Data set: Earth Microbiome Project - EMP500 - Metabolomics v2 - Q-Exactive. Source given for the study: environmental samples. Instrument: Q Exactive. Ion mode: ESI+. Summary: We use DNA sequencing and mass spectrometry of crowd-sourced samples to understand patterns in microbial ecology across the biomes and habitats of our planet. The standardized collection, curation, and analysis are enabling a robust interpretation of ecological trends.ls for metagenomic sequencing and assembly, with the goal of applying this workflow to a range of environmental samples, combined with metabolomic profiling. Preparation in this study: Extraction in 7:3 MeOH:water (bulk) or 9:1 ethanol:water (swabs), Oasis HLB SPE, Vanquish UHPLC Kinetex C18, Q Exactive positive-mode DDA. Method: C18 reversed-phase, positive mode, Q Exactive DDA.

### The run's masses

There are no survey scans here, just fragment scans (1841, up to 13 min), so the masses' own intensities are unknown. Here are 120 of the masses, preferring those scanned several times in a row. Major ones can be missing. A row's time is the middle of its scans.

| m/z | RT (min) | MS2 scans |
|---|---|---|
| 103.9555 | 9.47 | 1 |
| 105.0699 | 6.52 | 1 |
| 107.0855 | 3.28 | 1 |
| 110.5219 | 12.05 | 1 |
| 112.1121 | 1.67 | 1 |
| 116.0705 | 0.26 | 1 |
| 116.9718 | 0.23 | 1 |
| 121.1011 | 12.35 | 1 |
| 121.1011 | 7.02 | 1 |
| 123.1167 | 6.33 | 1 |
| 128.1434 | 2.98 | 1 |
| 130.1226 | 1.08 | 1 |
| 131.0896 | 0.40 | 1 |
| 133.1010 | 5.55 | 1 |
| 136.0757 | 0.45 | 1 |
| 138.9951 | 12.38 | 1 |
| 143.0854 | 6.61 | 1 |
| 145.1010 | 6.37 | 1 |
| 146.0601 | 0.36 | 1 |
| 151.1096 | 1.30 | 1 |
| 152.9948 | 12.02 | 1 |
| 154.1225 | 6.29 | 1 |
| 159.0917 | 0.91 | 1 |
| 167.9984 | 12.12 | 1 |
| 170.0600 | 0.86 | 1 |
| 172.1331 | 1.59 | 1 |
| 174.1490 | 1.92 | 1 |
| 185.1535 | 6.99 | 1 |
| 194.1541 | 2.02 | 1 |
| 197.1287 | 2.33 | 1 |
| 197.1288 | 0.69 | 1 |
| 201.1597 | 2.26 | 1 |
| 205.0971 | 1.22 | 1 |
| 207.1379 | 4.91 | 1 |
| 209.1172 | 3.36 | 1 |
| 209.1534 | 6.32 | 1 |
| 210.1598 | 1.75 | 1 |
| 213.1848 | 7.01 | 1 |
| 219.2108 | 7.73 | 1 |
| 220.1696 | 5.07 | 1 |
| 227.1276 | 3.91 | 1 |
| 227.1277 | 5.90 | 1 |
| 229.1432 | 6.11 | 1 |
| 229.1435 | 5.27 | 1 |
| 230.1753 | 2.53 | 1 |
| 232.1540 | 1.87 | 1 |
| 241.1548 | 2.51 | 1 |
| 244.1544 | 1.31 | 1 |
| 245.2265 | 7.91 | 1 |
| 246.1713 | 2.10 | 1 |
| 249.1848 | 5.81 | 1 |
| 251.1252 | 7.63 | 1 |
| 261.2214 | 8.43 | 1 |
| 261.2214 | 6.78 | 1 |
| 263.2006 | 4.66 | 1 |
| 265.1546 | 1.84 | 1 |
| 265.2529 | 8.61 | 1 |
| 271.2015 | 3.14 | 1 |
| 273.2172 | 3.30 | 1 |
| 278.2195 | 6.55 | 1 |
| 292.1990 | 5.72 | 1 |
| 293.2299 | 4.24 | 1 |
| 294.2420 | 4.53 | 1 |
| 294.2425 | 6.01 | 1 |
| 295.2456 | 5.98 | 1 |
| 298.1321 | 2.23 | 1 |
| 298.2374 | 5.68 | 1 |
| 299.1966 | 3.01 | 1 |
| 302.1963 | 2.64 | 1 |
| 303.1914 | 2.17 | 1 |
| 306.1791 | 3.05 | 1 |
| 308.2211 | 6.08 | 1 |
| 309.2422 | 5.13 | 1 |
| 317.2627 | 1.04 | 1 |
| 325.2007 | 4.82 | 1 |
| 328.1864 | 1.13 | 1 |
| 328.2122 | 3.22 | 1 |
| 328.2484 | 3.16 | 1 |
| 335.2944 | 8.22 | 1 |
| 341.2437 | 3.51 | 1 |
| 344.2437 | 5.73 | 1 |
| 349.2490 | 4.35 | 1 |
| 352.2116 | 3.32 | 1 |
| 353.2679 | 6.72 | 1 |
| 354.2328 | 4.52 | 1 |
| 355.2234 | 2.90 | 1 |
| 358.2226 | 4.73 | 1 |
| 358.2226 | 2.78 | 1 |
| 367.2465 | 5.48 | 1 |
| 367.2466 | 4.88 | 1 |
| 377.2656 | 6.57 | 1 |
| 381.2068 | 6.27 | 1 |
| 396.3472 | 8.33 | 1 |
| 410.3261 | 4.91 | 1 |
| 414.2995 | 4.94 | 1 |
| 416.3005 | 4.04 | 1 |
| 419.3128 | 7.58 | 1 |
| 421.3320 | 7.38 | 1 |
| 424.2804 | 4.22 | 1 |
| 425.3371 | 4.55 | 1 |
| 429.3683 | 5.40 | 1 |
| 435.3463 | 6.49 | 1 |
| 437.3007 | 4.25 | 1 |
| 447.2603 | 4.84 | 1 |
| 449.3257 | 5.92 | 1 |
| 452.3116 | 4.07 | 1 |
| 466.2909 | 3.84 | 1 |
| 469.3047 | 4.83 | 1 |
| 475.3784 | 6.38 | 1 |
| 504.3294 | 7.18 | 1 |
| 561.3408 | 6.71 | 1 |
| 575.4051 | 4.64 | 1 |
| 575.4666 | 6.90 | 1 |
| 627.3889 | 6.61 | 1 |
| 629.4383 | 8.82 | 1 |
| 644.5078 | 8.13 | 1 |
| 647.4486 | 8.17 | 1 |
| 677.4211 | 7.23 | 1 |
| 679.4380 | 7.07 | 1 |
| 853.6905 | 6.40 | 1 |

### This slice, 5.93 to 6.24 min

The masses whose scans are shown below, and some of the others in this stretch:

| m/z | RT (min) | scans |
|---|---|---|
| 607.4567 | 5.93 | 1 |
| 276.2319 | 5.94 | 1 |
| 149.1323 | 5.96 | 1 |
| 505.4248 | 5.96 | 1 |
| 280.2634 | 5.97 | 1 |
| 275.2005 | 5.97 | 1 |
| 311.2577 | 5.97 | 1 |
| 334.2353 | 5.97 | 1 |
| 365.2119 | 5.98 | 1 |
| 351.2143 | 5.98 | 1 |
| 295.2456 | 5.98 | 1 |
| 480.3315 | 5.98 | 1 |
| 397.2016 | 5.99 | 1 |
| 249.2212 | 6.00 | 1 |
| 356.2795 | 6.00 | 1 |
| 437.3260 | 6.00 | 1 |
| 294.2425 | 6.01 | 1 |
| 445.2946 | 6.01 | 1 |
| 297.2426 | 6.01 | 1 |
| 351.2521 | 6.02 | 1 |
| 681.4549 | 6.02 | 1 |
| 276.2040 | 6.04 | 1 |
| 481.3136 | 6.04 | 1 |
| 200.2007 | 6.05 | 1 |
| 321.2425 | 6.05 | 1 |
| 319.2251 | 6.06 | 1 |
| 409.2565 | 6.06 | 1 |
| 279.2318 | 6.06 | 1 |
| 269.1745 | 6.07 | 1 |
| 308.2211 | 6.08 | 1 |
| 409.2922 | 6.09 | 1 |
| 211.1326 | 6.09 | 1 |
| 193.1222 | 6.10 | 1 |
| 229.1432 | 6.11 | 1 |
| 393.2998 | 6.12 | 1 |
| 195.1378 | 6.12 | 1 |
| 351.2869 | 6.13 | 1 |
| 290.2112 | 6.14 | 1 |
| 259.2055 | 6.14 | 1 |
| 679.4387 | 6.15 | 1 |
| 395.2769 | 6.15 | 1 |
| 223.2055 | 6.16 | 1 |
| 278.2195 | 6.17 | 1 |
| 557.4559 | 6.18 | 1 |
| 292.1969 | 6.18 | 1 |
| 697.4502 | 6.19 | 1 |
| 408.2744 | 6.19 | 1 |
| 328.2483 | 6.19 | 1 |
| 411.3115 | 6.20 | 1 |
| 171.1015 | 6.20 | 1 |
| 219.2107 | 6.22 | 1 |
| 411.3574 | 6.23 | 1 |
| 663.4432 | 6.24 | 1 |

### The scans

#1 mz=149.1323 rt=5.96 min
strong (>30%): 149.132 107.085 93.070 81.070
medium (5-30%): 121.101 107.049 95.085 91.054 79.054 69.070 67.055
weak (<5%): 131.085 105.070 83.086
Ion formula C11H17+; adduct and structure open.
Annotated peaks: 67.055: C5H7+ (C6H10 lost) | 69.070: C5H9+ (C6H8 lost) | 79.054: C6H7+ (C5H10 lost) | 81.070: C6H9+ (C5H8 lost) | 83.086: C6H11+ (C5H6 lost) | 91.054: C7H7+ (C4H10 lost) | 93.070: C7H9+ (C4H8 lost) | 95.085: C7H11+ (C4H6 lost) | 105.070: C8H9+ (C3H8 lost) | 107.085: C8H11+ (C3H6 lost) | 149.132: precursor

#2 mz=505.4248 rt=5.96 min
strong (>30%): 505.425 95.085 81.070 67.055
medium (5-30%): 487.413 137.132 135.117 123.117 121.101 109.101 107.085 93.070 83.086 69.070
Ion formula C32H57O4+; adduct and structure open.
Annotated peaks: 67.055: C5H7+ | 69.070: C5H9+ | 81.070: C6H9+ | 83.086: C6H11+ | 93.070: C7H9+ | 95.085: C7H11+ | 107.085: C8H11+ | 109.101: C8H13+ | 123.117: C9H15+ | 135.117: C10H15+ | 137.132: C10H17+ | 487.413: C32H55O3+ (H2O lost) | 505.425: precursor

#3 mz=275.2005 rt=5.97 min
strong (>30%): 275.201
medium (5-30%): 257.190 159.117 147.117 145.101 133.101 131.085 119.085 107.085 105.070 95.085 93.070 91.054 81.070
Ion formula C18H27O2+; adduct and structure open. Class: Fatty Acyls.
Annotated peaks: 81.070: C6H9+ (C12H18O2 lost) | 91.054: C7H7+ (C11H20O2 lost) | 93.070: C7H9+ (C11H18O2 lost) | 95.085: C7H11+ (C11H16O2 lost) | 105.070: C8H9+ (C10H18O2 lost) | 107.085: C8H11+ (C10H16O2 lost) | 119.085: C9H11+ (C9H16O2 lost) | 131.085: C10H11+ (C8H16O2 lost) | 145.101: C11H13+ (C7H14O2 lost) | 147.117: C11H15+ (C7H12O2 lost) | 159.117: C12H15+ (C6H12O2 lost) | 257.190: C18H25O+ (H2O lost) | 275.201: precursor

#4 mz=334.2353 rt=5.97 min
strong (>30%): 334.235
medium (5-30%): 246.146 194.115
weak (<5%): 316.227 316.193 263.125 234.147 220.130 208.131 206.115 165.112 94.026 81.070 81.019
Ion formula probably C18H33NNaO3+.
Annotated peaks: 81.070: C6H9+ | 94.026: C3H5NNaO+ | 194.115: C9H17NNaO2+ (C9H16O lost) | 206.115: C10H17NNaO2+ (C8H16O lost) | 208.131: C10H19NNaO2+ (C8H14O lost) | 234.147: C12H21NNaO2+ (C6H12O lost) | 246.146: C13H21NNaO2+ (C5H12O lost) | 334.235: precursor

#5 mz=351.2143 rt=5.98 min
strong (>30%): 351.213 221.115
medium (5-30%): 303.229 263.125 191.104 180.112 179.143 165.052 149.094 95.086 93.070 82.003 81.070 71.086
Ion formula probably C18H32NaO5+. This ion alone may not settle the call.
Annotated peaks: 71.086: C5H11+ | 81.070: C6H9+ | 93.070: C7H9+ | 95.086: C7H11+ | 149.094: C8H14NaO+ | 165.052: C7H10NaO3+ (C11H22O2 lost) | 179.143: C12H19O+ (C6H13NaO4 lost) | 191.104: C10H16NaO2+ (C8H16O3 lost) | 221.115: C11H18NaO3+ (C7H14O2 lost) | 263.125: C13H20NaO4+ (C5H12O lost) | 351.213: precursor

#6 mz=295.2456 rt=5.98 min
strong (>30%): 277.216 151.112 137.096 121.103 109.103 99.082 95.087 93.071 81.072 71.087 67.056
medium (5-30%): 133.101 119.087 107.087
Ion formula C18H32NO2+; adduct and structure open. The selected precursor is its M+1 isotope peak.

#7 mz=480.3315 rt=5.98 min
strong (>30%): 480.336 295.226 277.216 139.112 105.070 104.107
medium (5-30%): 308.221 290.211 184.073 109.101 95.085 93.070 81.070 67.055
Ion formula probably C27H46NO6+.
Annotated peaks: 67.055: C5H7+ | 81.070: C6H9+ | 93.070: C7H9+ | 95.085: C7H11+ | 104.107: C5H14NO+ | 105.070: C8H9+ | 109.101: C8H13+ | 139.112: C9H15O+ | 277.216: C18H29O2+ | 290.211: C18H28NO2+ (C9H18O4 lost) | 295.226: C18H31O3+ (C9H15NO3 lost) | 308.221: C18H30NO3+ (C9H16O3 lost) | 480.336: precursor

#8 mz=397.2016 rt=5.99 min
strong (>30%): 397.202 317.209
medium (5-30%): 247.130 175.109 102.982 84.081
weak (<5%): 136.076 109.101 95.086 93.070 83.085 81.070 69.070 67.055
Low-mass fragments fit 95.086 C7H11+, 84.081 C5H10N+, 81.070 C6H9+, 67.055 C5H7+.

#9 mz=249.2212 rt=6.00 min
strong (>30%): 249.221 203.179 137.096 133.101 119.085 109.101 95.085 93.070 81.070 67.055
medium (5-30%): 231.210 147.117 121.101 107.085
Ion formula C17H29O+; adduct and structure open.
Annotated peaks: 67.055: C5H7+ (C12H22O lost) | 81.070: C6H9+ (C11H20O lost) | 93.070: C7H9+ (C10H20O lost) | 95.085: C7H11+ (C10H18O lost) | 107.085: C8H11+ (C9H18O lost) | 109.101: C8H13+ (C9H16O lost) | 119.085: C9H11+ (C8H18O lost) | 137.096: C9H13O+ (C8H16 lost) | 147.117: C11H15+ (C6H14O lost) | 203.179: C15H23+ (C2H6O lost) | 231.210: C17H27+ (H2O lost) | 249.221: precursor

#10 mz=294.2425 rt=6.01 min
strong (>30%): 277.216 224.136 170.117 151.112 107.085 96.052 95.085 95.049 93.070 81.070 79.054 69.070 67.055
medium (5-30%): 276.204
Ion formula C18H32NO2+; adduct and structure open.
Annotated peaks: 67.055: C5H7+ | 69.070: C5H9+ | 79.054: C6H7+ | 81.070: C6H9+ | 93.070: C7H9+ | 95.049: C6H7O+ (C12H25NO lost) | 95.085: C7H11+ (C11H21NO2 lost) | 107.085: C8H11+ (C10H21NO2 lost) | 151.112: C10H15O+ (C8H17NO lost) | 170.117: C9H16NO2+ (C9H16 lost) | 277.216: C18H29O2+ (NH3 lost)

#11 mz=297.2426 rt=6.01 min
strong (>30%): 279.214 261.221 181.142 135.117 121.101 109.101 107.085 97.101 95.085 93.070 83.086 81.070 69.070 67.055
Tentatively the lipid FA 18:1;O2 (C18H34O4, [M+H-H2O]+).
Annotated peaks: 67.055: C5H7+ | 69.070: C5H9+ | 81.070: C6H9+ | 83.086: C6H11+ | 93.070: C7H9+ | 95.085: C7H11+ | 97.101: C7H13+ | 107.085: C8H11+ (C10H22O3 lost) | 109.101: C8H13+ (C10H20O3 lost) | 135.117: C10H15+ (C8H18O3 lost) | 261.221: C18H29O+ (2 H2O lost)

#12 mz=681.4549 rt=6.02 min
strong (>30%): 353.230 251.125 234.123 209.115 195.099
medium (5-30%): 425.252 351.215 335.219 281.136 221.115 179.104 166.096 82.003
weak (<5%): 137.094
Ranked ion formulas (unconfirmed): C36H66NaO10+ 0.14.

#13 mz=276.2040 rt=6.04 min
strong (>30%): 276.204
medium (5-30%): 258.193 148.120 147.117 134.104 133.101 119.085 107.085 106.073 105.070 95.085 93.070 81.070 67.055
Ion formula C18H27O2+; adduct and structure open. The selected precursor is its M+1 isotope peak.

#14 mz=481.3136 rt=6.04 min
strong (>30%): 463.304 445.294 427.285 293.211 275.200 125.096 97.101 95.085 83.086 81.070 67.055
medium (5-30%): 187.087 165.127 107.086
Ion formula C27H45O7+; adduct and structure open.
Annotated peaks: 67.055: C5H7+ | 81.070: C6H9+ | 83.086: C6H11+ | 95.085: C7H11+ | 97.101: C7H13+ | 107.086: C8H11+ | 125.096: C8H13O+ | 165.127: C11H17O+ | 275.200: C18H27O2+ | 293.211: C18H29O3+ (C9H16O4 lost) | 427.285: C27H39O4+ (3 H2O lost) | 445.294: C27H41O5+ (2 H2O lost) | 463.304: C27H43O6+ (H2O lost)

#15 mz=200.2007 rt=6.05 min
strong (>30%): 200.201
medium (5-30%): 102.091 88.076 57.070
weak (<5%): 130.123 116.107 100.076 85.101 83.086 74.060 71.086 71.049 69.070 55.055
[M+H]+ of C12H25NO; probably Dodecanamide, CCCCCCCCCCCC(N)=O or a near isomer. Class: Fatty Acyls.
Annotated peaks: 55.055: C4H7+ (C8H19NO lost) | 57.070: C4H9+ (C8H17NO lost) | 69.070: C5H9+ (C7H17NO lost) | 71.086: C5H11+ (C7H15NO lost) | 74.060: C3H8NO+ (C9H18 lost) | 83.086: C6H11+ (C6H15NO lost) | 85.101: C6H13+ (C6H13NO lost) | 88.076: C4H10NO+ (C8H16 lost) | 100.076: C5H10NO+ (C7H16 lost) | 102.091: C5H12NO+ (C7H14 lost) | 116.107: C6H14NO+ (C6H12 lost) | 130.123: C7H16NO+ (C5H10 lost) | 200.201: precursor

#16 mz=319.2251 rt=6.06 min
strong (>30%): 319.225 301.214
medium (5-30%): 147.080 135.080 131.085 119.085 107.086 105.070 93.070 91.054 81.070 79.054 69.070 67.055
Ion formula probably C18H32NaO3+. This ion alone may not settle the call.
Annotated peaks: 67.055: C5H7+ | 69.070: C5H9+ | 79.054: C6H7+ | 81.070: C6H9+ | 91.054: C7H7+ | 93.070: C7H9+ | 105.070: C8H9+ | 107.086: C8H11+ | 119.085: C9H11+ | 131.085: C10H11+ | 135.080: C9H11O+ | 147.080: C10H11O+ | 301.214: C18H30NaO2+ (H2O lost) | 319.225: precursor

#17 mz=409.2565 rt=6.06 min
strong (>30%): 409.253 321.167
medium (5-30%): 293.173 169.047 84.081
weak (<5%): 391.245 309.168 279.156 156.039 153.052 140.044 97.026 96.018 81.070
Low-mass fragments fit 84.081 C5H10N+.

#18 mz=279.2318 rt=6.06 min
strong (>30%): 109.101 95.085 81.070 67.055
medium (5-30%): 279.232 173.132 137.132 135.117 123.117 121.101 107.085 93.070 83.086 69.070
Ion formula C18H31O2+; adduct and structure open. Class: Fatty Acyls.
Annotated peaks: 67.055: C5H7+ | 69.070: C5H9+ | 81.070: C6H9+ (C12H22O2 lost) | 83.086: C6H11+ (C12H20O2 lost) | 93.070: C7H9+ (C11H22O2 lost) | 95.085: C7H11+ (C11H20O2 lost) | 107.085: C8H11+ (C10H20O2 lost) | 109.101: C8H13+ (C10H18O2 lost) | 123.117: C9H15+ (C9H16O2 lost) | 135.117: C10H15+ (C8H16O2 lost) | 137.132: C10H17+ (C8H14O2 lost) | 279.232: precursor

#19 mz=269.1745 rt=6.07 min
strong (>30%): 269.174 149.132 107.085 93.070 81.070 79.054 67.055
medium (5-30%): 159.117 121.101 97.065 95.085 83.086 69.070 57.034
Ion formula C15H25O4+; adduct and structure open.
Annotated peaks: 57.034: C3H5O+ | 67.055: C5H7+ | 69.070: C5H9+ | 79.054: C6H7+ (C9H18O4 lost) | 81.070: C6H9+ (C9H16O4 lost) | 83.086: C6H11+ (C9H14O4 lost) | 93.070: C7H9+ (C8H16O4 lost) | 95.085: C7H11+ (C8H14O4 lost) | 97.065: C6H9O+ (C9H16O3 lost) | 107.085: C8H11+ (C7H14O4 lost) | 149.132: C11H17+ (C4H8O4 lost) | 159.117: C12H15+ | 269.174: precursor

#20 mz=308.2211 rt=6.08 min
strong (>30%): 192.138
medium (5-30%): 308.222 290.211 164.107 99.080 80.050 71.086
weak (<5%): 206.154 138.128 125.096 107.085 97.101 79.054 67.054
Ion formula C18H30NO3+; adduct and structure open.
Annotated peaks: 71.086: C5H11+ | 80.050: C5H6N+ | 99.080: C6H11O+ | 107.085: C8H11+ | 125.096: C8H13O+ (C10H17NO2 lost) | 164.107: C10H14NO+ (C8H16O2 lost) | 192.138: C12H18NO+ (C6H12O2 lost) | 290.211: C18H28NO2+ (H2O lost) | 308.222: precursor

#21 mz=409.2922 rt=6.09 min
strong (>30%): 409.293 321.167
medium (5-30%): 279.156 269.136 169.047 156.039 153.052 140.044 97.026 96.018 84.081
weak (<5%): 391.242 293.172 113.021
Ion formula probably C22H42NaO5+. This ion alone may not settle the call.

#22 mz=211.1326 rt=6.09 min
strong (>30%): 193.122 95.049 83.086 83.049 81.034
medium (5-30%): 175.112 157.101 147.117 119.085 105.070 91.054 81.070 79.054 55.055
Ion formula C12H19O3+; adduct and structure open.
Annotated peaks: 55.055: C4H7+ (C8H12O3 lost) | 79.054: C6H7+ (C6H12O3 lost) | 81.034: C5H5O+ (C7H14O2 lost) | 81.070: C6H9+ (C6H10O3 lost) | 83.049: C5H7O+ (C7H12O2 lost) | 83.086: C6H11+ (C6H8O3 lost) | 91.054: C7H7+ (C5H12O3 lost) | 95.049: C6H7O+ (C6H12O2 lost) | 105.070: C8H9+ (C4H10O3 lost) | 119.085: C9H11+ (C3H8O3 lost) | 147.117: C11H15+ (CH2O2 + H2O lost) | 157.101: C12H13+ (3 H2O lost) | 175.112: C12H15O+ (2 H2O lost) | 193.122: C12H17O2+ (H2O lost)

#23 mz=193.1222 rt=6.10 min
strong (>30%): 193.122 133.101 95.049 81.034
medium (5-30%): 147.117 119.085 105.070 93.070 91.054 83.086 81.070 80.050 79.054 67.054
Ion formula C12H17O2+; adduct and structure open.
Annotated peaks: 67.054: C5H7+ (C7H10O2 lost) | 79.054: C6H7+ (C6H10O2 lost) | 81.034: C5H5O+ (C7H12O lost) | 81.070: C6H9+ (C6H8O2 lost) | 83.086: C6H11+ (C6H6O2 lost) | 91.054: C7H7+ (C5H10O2 lost) | 93.070: C7H9+ (C5H8O2 lost) | 95.049: C6H7O+ (C6H10O lost) | 105.070: C8H9+ (C4H8O2 lost) | 119.085: C9H11+ (C3H6O2 lost) | 147.117: C11H15+ (CH2O2 lost) | 193.122: precursor

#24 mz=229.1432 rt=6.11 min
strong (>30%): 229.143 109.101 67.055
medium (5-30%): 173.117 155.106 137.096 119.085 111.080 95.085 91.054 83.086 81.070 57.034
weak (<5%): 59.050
C12H21O4+; most likely C12H20O4 as [M+H]+. No structure assigned.
Annotated peaks: 57.034: C3H5O+ (C9H16O3 lost) | 59.050: C3H7O+ (C9H14O3 lost) | 67.055: C5H7+ (C7H14O4 lost) | 81.070: C6H9+ (C6H12O4 lost) | 83.086: C6H11+ (C6H10O4 lost) | 91.054: C7H7+ | 95.085: C7H11+ (C5H10O4 lost) | 109.101: C8H13+ (C4H8O4 lost) | 111.080: C7H11O+ (C5H10O3 lost) | 119.085: C9H11+ | 137.096: C9H13O+ (C3H8O3 lost) | 155.106: C9H15O2+ (C3H6O2 lost) | 173.117: C9H17O3+ (C3H4O lost) | 229.143: precursor

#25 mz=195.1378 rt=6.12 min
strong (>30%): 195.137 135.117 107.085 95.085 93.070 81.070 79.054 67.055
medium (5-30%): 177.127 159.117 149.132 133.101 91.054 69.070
Ion formula C12H19O2+; adduct and structure open.
Annotated peaks: 67.055: C5H7+ (C7H12O2 lost) | 69.070: C5H9+ (C7H10O2 lost) | 79.054: C6H7+ (C6H12O2 lost) | 81.070: C6H9+ (C6H10O2 lost) | 91.054: C7H7+ (C5H12O2 lost) | 93.070: C7H9+ (C5H10O2 lost) | 95.085: C7H11+ (C5H8O2 lost) | 107.085: C8H11+ (C4H8O2 lost) | 135.117: C10H15+ (C2H4O2 lost) | 149.132: C11H17+ (CH2O2 lost) | 159.117: C12H15+ (2 H2O lost) | 177.127: C12H17O+ (H2O lost) | 195.137: precursor

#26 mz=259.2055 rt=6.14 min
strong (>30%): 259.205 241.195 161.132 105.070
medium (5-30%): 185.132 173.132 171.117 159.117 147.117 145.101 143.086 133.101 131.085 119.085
Ion formula C18H27O+; adduct and structure open. Class: Fatty Acyls.
Annotated peaks: 105.070: C8H9+ (C10H18O lost) | 119.085: C9H11+ (C9H16O lost) | 131.085: C10H11+ (C8H16O lost) | 143.086: C11H11+ (C7H16O lost) | 145.101: C11H13+ (C7H14O lost) | 147.117: C11H15+ (C7H12O lost) | 159.117: C12H15+ (C6H12O lost) | 161.132: C12H17+ (C6H10O lost) | 171.117: C13H15+ (C5H12O lost) | 173.132: C13H17+ (C5H10O lost) | 185.132: C14H17+ (C4H10O lost) | 241.195: C18H25+ (H2O lost) | 259.205: precursor

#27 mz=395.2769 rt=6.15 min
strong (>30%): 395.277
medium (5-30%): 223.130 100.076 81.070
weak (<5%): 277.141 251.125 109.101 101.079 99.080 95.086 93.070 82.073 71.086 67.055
Ion formula probably C21H40NaO5+. This ion alone may not settle the call.
Annotated peaks: 67.055: C5H7+ | 71.086: C5H11+ | 81.070: C6H9+ | 93.070: C7H9+ | 95.086: C7H11+ | 99.080: C6H11O+ | 109.101: C8H13+ | 223.130: C11H20NaO3+ (C10H20O2 lost) | 251.125: C12H20NaO4+ (C9H20O lost) | 395.277: precursor

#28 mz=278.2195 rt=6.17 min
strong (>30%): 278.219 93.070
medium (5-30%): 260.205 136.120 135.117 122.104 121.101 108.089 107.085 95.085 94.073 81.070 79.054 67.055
Ion formula C18H29O2+; adduct and structure open. Class: Fatty Acyls. The selected precursor is its M+1 isotope peak.

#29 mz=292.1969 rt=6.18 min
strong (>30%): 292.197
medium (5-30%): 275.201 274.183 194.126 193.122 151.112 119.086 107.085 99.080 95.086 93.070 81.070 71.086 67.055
Low-mass fragments fit 81.070 C6H9+, 71.086 C5H11+, 67.055 C5H7+.

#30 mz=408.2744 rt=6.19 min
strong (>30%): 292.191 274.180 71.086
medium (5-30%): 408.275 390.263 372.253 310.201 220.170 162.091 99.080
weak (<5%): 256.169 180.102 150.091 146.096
C23H38NO5+; most likely C23H37NO5 as [M+H]+. No structure assigned.
Annotated peaks: 71.086: C5H11+ | 99.080: C6H11O+ | 162.091: C10H12NO+ | 220.170: C14H22NO+ (C9H16O4 lost) | 274.180: C17H24NO2+ (C6H14O3 lost) | 292.191: C17H26NO3+ (C6H12O2 lost) | 310.201: C17H28NO4+ (C6H10O lost) | 372.253: C23H34NO3+ (2 H2O lost) | 390.263: C23H36NO4+ (H2O lost) | 408.275: precursor

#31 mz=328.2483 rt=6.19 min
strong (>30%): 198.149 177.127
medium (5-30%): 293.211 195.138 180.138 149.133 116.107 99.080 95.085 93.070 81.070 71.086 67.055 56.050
Ion formula C18H34NO4+; adduct and structure open.
Annotated peaks: 67.055: C5H7+ | 71.086: C5H11+ | 81.070: C6H9+ | 93.070: C7H9+ | 95.085: C7H11+ | 99.080: C6H11O+ | 149.133: C11H17+ (C7H17NO4 lost) | 177.127: C12H17O+ | 180.138: C11H18NO+ (C7H16O3 lost) | 195.138: C12H19O2+ (C6H15NO2 lost) | 198.149: C11H20NO2+ (C7H14O2 lost) | 293.211: C18H29O3+ (H2O + NH3 lost)

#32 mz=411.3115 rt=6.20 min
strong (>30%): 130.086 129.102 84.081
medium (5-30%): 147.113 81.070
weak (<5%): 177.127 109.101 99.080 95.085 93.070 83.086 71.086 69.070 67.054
Low-mass fragments fit 147.113 C6H15N2O2+, 130.086 C6H12NO2+, 129.102 C6H13N2O+, 84.081 C5H10N+, 81.070 C6H9+.

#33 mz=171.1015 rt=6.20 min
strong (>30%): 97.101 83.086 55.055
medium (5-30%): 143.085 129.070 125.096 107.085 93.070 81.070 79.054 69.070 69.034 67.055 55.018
Ion formula C9H15O3+; adduct and structure open. Class: Lactones.
Annotated peaks: 55.018: C3H3O+ (C6H12O2 lost) | 55.055: C4H7+ (C5H8O3 lost) | 67.055: C5H7+ (C4H8O3 lost) | 69.034: C4H5O+ (C5H10O2 lost) | 69.070: C5H9+ (C4H6O3 lost) | 79.054: C6H7+ (C3H8O3 lost) | 81.070: C6H9+ (C3H6O3 lost) | 83.086: C6H11+ (C3H4O3 lost) | 93.070: C7H9+ (C2H6O3 lost) | 97.101: C7H13+ (C2H2O3 lost) | 107.085: C8H11+ (CH2O2 + H2O lost) | 125.096: C8H13O+ (CH2O2 lost)

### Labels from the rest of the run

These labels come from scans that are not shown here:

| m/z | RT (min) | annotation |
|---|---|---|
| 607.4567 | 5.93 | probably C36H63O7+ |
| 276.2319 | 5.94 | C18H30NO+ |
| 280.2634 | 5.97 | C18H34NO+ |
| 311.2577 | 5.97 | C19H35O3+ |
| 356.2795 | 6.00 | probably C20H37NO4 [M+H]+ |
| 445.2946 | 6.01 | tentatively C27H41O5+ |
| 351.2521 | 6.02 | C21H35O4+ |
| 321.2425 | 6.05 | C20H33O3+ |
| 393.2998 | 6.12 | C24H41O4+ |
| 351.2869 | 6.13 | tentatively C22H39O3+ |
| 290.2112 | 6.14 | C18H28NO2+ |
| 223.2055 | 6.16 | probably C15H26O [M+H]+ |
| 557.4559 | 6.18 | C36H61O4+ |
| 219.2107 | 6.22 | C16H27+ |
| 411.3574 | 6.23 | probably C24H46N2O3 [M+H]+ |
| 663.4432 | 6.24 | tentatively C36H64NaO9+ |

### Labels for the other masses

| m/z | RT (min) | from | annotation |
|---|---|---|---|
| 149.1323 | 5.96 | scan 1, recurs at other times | C11H17+ (perhaps background, or a peak's tail) |
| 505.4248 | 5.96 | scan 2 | C32H57O4+ |
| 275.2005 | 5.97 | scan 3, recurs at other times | C18H27O2+ (perhaps background, or a peak's tail) |
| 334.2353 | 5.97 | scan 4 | tentatively C18H33NNaO3+ |
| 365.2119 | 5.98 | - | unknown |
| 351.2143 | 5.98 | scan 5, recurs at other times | tentatively C18H32NaO5+ (perhaps background, or a peak's tail) |
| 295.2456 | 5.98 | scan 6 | perhaps an isotope peak of C18H32NO2+ |
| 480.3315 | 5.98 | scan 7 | tentatively C27H46NO6+ |
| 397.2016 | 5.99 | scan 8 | unknown |
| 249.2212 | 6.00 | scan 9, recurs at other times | C17H29O+ (perhaps background, or a peak's tail) |
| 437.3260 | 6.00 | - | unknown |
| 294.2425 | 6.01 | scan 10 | C18H32NO2+ |
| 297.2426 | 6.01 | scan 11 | tentatively FA 18:1;O2, C18H34O4 [M+H-H2O]+ |
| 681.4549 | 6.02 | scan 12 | unknown |
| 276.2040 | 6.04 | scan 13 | perhaps an isotope peak of C18H27O2+ |
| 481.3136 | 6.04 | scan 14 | C27H45O7+ |
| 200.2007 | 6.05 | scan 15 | likely Dodecanamide or an isomer, C12H25NO [M+H]+, usually a lab contaminant |
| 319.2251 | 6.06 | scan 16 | tentatively C18H32NaO3+ |
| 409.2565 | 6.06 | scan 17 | unknown |
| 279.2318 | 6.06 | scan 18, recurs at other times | C18H31O2+ (perhaps background, or a peak's tail) |
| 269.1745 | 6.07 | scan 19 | C15H25O4+ |
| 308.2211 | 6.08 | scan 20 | C18H30NO3+ |
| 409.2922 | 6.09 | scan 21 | tentatively C22H42NaO5+ |
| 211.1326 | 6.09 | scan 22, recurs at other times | C12H19O3+ (perhaps background, or a peak's tail) |
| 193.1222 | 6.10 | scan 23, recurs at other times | C12H17O2+ (perhaps background, or a peak's tail) |
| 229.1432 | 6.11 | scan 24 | probably C12H20O4 [M+H]+ |
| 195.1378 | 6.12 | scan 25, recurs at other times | C12H19O2+ (perhaps background, or a peak's tail) |
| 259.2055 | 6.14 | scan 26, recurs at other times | C18H27O+ (perhaps background, or a peak's tail) |
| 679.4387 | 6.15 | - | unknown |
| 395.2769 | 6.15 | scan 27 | tentatively C21H40NaO5+ |
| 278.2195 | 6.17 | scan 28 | perhaps an isotope peak of C18H29O2+ |
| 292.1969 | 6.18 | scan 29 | unknown |
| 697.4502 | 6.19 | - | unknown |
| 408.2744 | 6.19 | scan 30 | probably C23H37NO5 [M+H]+ |
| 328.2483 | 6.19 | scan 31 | C18H34NO4+ |
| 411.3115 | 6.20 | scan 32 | unknown |
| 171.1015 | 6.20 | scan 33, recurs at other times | C9H15O3+ (perhaps background, or a peak's tail) |